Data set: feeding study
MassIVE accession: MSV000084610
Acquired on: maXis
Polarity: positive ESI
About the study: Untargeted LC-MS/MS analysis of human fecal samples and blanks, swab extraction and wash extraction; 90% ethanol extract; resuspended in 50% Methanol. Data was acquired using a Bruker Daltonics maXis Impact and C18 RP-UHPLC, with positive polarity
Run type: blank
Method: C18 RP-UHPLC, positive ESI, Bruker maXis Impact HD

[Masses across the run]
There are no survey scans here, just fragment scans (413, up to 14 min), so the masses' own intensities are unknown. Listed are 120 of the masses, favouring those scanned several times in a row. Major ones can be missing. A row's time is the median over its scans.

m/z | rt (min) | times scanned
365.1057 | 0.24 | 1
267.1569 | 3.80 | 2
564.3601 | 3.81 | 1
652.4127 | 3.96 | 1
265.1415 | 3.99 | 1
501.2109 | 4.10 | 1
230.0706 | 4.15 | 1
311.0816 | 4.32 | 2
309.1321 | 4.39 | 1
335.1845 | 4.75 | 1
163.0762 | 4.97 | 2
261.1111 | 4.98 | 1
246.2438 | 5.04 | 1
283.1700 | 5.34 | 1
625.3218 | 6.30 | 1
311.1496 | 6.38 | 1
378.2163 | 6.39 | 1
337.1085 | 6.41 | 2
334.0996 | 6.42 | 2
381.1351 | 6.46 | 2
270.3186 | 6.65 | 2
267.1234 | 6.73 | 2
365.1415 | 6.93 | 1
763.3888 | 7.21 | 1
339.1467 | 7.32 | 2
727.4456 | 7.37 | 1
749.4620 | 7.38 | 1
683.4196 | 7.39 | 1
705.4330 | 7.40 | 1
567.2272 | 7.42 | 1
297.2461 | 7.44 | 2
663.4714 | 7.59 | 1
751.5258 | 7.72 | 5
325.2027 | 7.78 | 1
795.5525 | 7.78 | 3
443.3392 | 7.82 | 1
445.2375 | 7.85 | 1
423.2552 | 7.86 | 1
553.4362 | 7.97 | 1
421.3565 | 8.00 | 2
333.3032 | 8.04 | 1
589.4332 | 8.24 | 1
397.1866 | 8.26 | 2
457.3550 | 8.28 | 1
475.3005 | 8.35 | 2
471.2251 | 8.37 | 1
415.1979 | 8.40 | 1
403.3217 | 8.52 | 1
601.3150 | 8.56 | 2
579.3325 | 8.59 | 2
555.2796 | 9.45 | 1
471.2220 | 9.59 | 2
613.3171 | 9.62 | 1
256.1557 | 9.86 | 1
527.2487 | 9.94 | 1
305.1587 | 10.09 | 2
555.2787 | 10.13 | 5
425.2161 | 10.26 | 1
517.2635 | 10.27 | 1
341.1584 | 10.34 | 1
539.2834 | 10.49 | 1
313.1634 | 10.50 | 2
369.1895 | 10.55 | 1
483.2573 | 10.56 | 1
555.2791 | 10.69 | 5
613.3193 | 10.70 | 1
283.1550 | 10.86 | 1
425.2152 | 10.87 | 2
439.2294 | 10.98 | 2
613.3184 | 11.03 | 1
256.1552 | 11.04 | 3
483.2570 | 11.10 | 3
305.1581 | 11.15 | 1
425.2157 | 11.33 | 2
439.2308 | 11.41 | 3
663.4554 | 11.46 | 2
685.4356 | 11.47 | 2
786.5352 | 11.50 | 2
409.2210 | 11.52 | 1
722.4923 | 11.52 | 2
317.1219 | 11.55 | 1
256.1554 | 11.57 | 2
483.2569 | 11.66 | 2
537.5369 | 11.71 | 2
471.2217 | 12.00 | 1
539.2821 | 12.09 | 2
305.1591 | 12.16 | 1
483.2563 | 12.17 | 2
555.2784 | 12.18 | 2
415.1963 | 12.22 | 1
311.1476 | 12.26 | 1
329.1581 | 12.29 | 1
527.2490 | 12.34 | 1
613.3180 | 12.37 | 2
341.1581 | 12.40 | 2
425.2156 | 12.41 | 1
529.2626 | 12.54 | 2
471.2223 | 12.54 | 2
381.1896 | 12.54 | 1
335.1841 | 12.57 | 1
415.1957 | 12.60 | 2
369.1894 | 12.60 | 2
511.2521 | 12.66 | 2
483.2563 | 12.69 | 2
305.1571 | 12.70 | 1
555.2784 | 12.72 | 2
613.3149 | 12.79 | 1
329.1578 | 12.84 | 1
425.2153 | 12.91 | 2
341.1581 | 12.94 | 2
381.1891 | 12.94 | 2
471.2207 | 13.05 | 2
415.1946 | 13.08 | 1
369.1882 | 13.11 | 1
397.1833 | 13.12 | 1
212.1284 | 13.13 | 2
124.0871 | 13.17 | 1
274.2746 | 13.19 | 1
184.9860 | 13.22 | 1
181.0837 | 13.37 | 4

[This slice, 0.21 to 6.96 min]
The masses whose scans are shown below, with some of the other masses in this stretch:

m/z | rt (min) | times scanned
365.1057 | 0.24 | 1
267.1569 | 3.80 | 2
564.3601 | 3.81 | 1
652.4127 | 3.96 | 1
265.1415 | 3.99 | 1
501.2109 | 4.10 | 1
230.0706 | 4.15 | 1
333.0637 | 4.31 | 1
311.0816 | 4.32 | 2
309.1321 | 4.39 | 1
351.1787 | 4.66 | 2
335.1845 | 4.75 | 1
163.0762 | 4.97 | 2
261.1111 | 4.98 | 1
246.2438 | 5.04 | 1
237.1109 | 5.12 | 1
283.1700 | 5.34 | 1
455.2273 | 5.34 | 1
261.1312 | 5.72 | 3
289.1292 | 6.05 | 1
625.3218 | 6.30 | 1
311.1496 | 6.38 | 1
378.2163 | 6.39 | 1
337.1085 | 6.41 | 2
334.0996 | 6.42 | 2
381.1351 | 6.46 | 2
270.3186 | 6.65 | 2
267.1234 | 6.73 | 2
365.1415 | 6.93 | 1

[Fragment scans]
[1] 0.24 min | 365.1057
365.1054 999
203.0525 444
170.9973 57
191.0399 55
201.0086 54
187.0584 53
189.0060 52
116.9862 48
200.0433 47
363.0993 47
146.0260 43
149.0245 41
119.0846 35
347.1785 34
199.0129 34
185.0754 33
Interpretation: C12H22NaO11+; most likely C12H22O11 as [M+Na]+. No structure assigned. This scan alone may not settle the call. Confidence 0.92.
Fragment ions:
- 149.0245 C8H5O3+
- 203.0525 C6H12NaO6+

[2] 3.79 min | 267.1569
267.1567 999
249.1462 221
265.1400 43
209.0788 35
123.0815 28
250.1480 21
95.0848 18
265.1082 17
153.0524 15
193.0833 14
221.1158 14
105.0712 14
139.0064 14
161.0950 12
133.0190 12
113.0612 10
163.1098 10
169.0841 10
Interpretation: Tentatively Brassylic acid, O=C(O)CCCCCCCCCCCC(=O)O or a related isomer (C13H24O4, [M+Na]+). Confidence 0.50.
Fragment ions:
- 105.0712 C8H9+
- 113.0612 C6H9O2+
- 153.0524 C6H10NaO3+
- 163.1098 C9H16NaO+
- 169.0841 C7H14NaO3+ (C6H10O lost)
- 193.0833 C9H14NaO3+ (C4H10O lost)
- 221.1158 C11H18NaO3+ (C2H6O lost)
- 249.1462 C13H22NaO3+ (H2O lost)
- 267.1567 C13H24NaO4+ precursor
Candidates for C13H24O4 [M+Na]+, with the chance of each:
- Brassylic acid, O=C(O)CCCCCCCCCCCC(=O)O, p=37%
- 7-Megastigmene-3,5,6,9-tetraol, CC(O)C=CC1(O)C(C)(C)CC(O)CC1(C)O, p=3%
- none of these, p=60%

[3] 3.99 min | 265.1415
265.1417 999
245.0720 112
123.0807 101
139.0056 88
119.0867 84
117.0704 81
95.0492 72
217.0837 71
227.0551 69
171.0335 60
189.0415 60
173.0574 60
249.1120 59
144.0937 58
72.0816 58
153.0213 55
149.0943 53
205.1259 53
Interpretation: Best ion formula, uncertain: C15H21O4+. The call may need more than this one scan.

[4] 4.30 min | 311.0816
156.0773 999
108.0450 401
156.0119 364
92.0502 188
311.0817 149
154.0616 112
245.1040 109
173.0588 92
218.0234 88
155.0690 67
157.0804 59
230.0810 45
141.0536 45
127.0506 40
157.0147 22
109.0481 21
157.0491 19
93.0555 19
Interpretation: Likely Sulfadimethoxine, COc1cc(NS(=O)(=O)c2ccc(N)cc2)nc(OC)n1 (C12H14N4O4S, [M+H]+). Confidence 0.79.
Fragment ions:
- 92.0502 C6H6N+ (piece *c1ccc(N)cc1)
- 108.0450 C6H6NO+
- 127.0506 C5H7N2O2+
- 141.0536 C7H9O3+
- 154.0616 C6H8N3O2+ (piece *Nc1cc(OC)nc(OC)n1)
- 156.0119 C6H6NO2S+ (piece *S(=O)(=O)c1ccc(N)cc1)
- 156.0773 C6H10N3O2+ (piece *Nc1cc(OC)nc(OC)n1)
- 218.0234 C6H8N3O4S+ (piece *S(=O)(=O)Nc1cc(OC)nc(OC)n1)
- 245.1040 C12H13N4O2+ (H2O2S lost)
- 311.0817 C12H15N4O4S+ precursor
Candidates for C12H14N4O4S [M+H]+, with the chance of each:
- Sulfadimethoxine, COc1cc(NS(=O)(=O)c2ccc(N)cc2)nc(OC)n1, p=79%
- sulphamoprine, COc1cc(OC)nc(NS(=O)(=O)c2ccc(N)cc2)n1, p=9%
- Sulfadoxine, COc1ncnc(NS(=O)(=O)c2ccc(N)cc2)c1OC, p=5%
- none of these, p=7%

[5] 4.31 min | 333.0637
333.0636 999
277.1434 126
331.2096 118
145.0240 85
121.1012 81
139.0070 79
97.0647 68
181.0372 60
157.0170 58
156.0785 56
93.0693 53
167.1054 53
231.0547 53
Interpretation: Elutes with scan 4, and the two masses fit one molecule, C12H14N4O4S, as [M+H]+ there and [M+Na]+ here. That would make the ion C12H14N4NaO4S+.
Fragment ions:
- 93.0693 C7H9+
- 97.0647 C6H9O+
- 121.1012 C9H13+
- 145.0240 C4H5N2O4+
- 333.0636 C12H14N4NaO4S+ precursor

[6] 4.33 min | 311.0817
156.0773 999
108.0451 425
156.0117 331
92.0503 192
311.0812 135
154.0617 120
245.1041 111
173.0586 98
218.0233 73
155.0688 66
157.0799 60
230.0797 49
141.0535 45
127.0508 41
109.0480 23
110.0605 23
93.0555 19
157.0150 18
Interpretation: Likely Sulfadimethoxine, COc1cc(NS(=O)(=O)c2ccc(N)cc2)nc(OC)n1 (C12H14N4O4S, [M+H]+). Confidence 0.79.
Fragment ions:
- 92.0503 C6H6N+ (piece *c1ccc(N)cc1)
- 108.0451 C6H6NO+
- 127.0508 C5H7N2O2+
- 154.0617 C6H8N3O2+ (piece *Nc1cc(OC)nc(OC)n1)
- 156.0117 C6H6NO2S+ (piece *S(=O)(=O)c1ccc(N)cc1)
- 156.0773 C6H10N3O2+ (piece *Nc1cc(OC)nc(OC)n1)
- 218.0233 C6H8N3O4S+ (piece *S(=O)(=O)Nc1cc(OC)nc(OC)n1)
- 245.1041 C12H13N4O2+ (H2O2S lost)
- 311.0812 C12H15N4O4S+ precursor
Candidates for C12H14N4O4S [M+H]+, with the chance of each:
- Sulfadimethoxine, COc1cc(NS(=O)(=O)c2ccc(N)cc2)nc(OC)n1, p=79%
- sulphamoprine, COc1cc(OC)nc(NS(=O)(=O)c2ccc(N)cc2)n1, p=9%
- Sulfadoxine, COc1ncnc(NS(=O)(=O)c2ccc(N)cc2)c1OC, p=5%
- none of these, p=7%

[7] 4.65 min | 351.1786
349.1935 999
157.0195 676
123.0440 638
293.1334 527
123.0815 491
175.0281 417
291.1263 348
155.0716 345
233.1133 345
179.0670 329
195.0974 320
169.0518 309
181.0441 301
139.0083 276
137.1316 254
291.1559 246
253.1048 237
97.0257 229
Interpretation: Best ion formula, uncertain: C17H28NaO6+. The call may need more than this one scan. Confidence 0.68.
Fragment ions:
- 97.0257 C3H6NaO2+
- 155.0716 C8H11O3+
- 233.1133 C12H18NaO3+
- 291.1559 C15H24NaO4+ (C2H4O2 lost)
- 293.1334 C14H22NaO5+ (C3H6O lost)

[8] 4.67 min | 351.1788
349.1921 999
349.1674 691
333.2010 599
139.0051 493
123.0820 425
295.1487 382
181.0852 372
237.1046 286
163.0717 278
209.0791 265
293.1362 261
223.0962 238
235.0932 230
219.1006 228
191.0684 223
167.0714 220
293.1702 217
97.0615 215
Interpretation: Best ion formula, uncertain: C17H28NaO6+. The call may need more than this one scan.

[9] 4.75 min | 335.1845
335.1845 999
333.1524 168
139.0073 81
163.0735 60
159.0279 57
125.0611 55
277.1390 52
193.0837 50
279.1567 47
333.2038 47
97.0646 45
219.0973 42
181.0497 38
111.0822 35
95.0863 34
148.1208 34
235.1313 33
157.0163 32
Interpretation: Small ions: 125.0611 C7H9O2+, 95.0863 C7H11+.

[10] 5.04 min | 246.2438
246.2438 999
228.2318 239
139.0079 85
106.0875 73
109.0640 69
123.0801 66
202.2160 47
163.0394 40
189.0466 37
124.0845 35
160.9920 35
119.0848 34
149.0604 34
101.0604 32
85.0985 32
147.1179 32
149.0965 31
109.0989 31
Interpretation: Ion formula C14H32NO2+; adduct and structure open. This scan alone may not settle the call.

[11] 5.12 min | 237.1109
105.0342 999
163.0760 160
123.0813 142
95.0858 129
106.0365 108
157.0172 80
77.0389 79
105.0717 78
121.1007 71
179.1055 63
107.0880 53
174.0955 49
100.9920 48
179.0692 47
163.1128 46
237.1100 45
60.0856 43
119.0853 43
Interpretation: Candidate ion formulas, none certain: C13H17O4+, score 0.51. The first would be C13H16O4 as [M+H]+. If C13H17O4+: assigned product ions: 179.1055 C11H15O2+, 163.1128 C11H15O+, 163.0760 C10H11O2+, 121.1007 C9H13+, 119.0853 C9H11+, 105.0342 C7H5O+, 95.0858 C7H11+, 77.0389 C6H5+.

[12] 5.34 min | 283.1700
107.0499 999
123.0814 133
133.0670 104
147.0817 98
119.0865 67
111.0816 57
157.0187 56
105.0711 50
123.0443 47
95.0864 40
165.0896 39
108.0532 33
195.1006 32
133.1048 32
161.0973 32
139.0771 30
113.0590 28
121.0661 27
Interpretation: C19H23O2+; most likely C19H22O2 as [M+H]+. No structure assigned. Confidence 0.83.
Fragment ions:
- 95.0864 C7H11+
- 105.0711 C8H9+
- 107.0499 C7H7O+
- 111.0816 C7H11O+
- 119.0865 C9H11+
- 147.0817 C10H11O+

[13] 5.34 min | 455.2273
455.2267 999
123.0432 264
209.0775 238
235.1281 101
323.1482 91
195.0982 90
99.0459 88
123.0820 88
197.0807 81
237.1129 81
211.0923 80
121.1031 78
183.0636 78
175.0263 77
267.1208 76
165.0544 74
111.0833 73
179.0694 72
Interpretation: Best ion formula, uncertain: C21H36NaO9+. The call may need more than this one scan. Confidence 0.59.
Fragment ions:
- 165.0544 C9H9O3+
- 211.0923 C9H16NaO4+
- 323.1482 C15H24NaO6+
- 455.2267 C21H36NaO9+ precursor

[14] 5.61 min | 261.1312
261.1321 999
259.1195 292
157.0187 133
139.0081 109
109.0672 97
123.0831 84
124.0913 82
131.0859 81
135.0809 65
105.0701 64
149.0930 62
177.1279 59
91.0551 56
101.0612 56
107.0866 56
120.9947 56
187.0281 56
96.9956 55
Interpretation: Small ions: 131.0859 C10H11+, 107.0866 C8H11+.

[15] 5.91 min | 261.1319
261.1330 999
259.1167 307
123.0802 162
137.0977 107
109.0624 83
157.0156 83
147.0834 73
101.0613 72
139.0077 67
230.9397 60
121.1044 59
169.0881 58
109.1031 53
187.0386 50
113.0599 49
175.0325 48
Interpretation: Small ions: 137.0977 C9H13O+. Candidate ion formulas, none certain: C13H17N4O2+, score 0.09.

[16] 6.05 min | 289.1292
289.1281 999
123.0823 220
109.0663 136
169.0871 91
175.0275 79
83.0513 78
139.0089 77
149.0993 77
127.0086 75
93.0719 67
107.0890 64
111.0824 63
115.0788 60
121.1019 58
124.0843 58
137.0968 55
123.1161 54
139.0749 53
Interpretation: Losses from the precursor: C6H12O6 to 109.0663. Small ions: 121.1019 C9H13+, 109.0663 C7H9O+.

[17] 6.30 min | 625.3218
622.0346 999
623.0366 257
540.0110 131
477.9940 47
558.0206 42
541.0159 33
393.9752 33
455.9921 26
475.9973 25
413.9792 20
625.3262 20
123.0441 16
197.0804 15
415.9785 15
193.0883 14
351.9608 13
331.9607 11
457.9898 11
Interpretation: Best ion formula, uncertain: C30H50NaO12+. Another ion of the same compound would help confirm this. Much of the strong signal is not assigned to this ion.

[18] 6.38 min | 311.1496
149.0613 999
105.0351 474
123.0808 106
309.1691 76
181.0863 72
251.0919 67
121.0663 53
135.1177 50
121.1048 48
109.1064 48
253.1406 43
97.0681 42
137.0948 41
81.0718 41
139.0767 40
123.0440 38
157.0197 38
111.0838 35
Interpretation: Best ion formula, uncertain: C16H23O6+. This scan alone may not settle the call. Confidence 0.69.
Fragment ions:
- 105.0351 C7H5O+
- 121.0663 C8H9O+
- 135.1177 C10H15+
- 137.0948 C9H13O+
- 149.0613 C9H9O2+
- 251.0919 C13H15O5+ (C3H8O lost)

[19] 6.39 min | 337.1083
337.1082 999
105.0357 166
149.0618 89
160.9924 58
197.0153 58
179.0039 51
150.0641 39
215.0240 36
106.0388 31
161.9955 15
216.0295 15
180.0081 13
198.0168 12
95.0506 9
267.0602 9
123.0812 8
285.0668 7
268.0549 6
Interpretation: Ion formula C18H18NaO5+; adduct and structure open.

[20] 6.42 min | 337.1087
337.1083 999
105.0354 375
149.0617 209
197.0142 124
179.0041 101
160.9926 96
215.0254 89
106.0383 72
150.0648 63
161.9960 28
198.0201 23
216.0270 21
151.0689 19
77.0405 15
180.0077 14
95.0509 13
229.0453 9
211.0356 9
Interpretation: Ion formula C18H18NaO5+; adduct and structure open.

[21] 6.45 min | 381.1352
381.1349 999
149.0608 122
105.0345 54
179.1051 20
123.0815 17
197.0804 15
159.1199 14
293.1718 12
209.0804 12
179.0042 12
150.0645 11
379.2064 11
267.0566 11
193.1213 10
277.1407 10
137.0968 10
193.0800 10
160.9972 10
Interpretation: Not annotated.

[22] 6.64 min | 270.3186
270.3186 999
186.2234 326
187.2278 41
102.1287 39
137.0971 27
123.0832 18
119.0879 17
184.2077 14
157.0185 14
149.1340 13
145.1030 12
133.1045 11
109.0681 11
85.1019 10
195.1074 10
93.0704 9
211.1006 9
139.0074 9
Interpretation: Ion formula C18H40N+; adduct and structure open. Confidence 0.93. Likely class: Organonitrogen compounds. This scan alone may not settle the call.
Fragment ions:
- 102.1287 C6H16N+
- 184.2077 C12H26N+ (C6H14 lost)
- 186.2234 C12H28N+ (C6H12 lost)
- 270.3186 C18H40N+ precursor

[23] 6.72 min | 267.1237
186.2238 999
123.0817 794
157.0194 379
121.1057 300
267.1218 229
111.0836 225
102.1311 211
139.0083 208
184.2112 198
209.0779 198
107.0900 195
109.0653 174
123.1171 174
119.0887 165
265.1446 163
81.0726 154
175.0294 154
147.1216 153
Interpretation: Small ions: 123.1171 C9H15+.

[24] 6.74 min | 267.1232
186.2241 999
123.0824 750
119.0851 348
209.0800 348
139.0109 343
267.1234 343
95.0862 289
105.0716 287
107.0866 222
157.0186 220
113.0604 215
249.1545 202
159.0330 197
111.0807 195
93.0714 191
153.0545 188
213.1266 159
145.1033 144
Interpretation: Best ion formula, uncertain: C14H19O5+. The call may need more than this one scan. Much of the strong signal is not assigned to this ion.

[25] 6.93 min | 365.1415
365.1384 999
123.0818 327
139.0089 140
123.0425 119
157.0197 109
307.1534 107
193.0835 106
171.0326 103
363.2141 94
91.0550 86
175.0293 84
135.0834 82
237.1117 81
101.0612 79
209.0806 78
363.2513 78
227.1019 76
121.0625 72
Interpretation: Small ions: 101.0612 C5H9O2+, 91.0550 C7H7+. Commonly read as 91.0550 (benzyl or tropylium), though other structures fit.

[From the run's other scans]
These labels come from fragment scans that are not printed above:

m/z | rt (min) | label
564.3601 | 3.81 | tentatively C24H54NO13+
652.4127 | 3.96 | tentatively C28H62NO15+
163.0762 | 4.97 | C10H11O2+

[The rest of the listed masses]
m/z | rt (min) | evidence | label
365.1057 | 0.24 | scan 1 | probably C12H22O11 [M+Na]+
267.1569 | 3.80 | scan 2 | tentatively Brassylic acid or an isomer, C13H24O4 [M+Na]+, usually a lab contaminant
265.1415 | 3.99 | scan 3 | tentatively C15H21O4+
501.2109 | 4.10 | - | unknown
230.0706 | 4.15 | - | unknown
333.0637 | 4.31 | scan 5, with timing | probably [M+Na]+ of the molecule that gives 311.0816 (likely Sulfadimethoxine), often an added standard
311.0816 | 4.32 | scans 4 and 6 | likely Sulfadimethoxine, C12H14N4O4S [M+H]+, often an added standard
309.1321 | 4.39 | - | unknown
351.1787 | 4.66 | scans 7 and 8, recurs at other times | tentatively C17H28NaO6+ (perhaps background, or a peak's tail)
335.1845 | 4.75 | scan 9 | unknown
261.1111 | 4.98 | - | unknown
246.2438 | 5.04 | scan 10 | probably C14H32NO2+
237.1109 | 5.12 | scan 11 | unknown
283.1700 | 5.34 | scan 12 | probably C19H22O2 [M+H]+
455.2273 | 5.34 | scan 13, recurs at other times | tentatively C21H36NaO9+ (perhaps background, or a peak's tail)
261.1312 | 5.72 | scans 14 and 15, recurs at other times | unknown (perhaps background, or a peak's tail)
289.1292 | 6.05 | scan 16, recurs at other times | unknown (perhaps background, or a peak's tail)
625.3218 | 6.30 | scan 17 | tentatively C30H50NaO12+ (the spectrum may be mixed)
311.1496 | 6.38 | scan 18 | tentatively C16H23O6+
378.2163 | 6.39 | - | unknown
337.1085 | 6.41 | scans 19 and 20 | probably C18H18NaO5+
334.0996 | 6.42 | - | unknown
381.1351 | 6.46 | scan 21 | unknown
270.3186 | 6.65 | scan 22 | probably C18H40N+
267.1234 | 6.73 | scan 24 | tentatively C14H19O5+ (the spectrum may be mixed)
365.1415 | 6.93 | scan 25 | unknown

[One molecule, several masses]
- At 4.32 min, 2 masses probably come from one molecule, likely Sulfadimethoxine (C12H14N4O4S), often an added standard: 311.0816 [M+H]+ and 333.0637 [M+Na]+.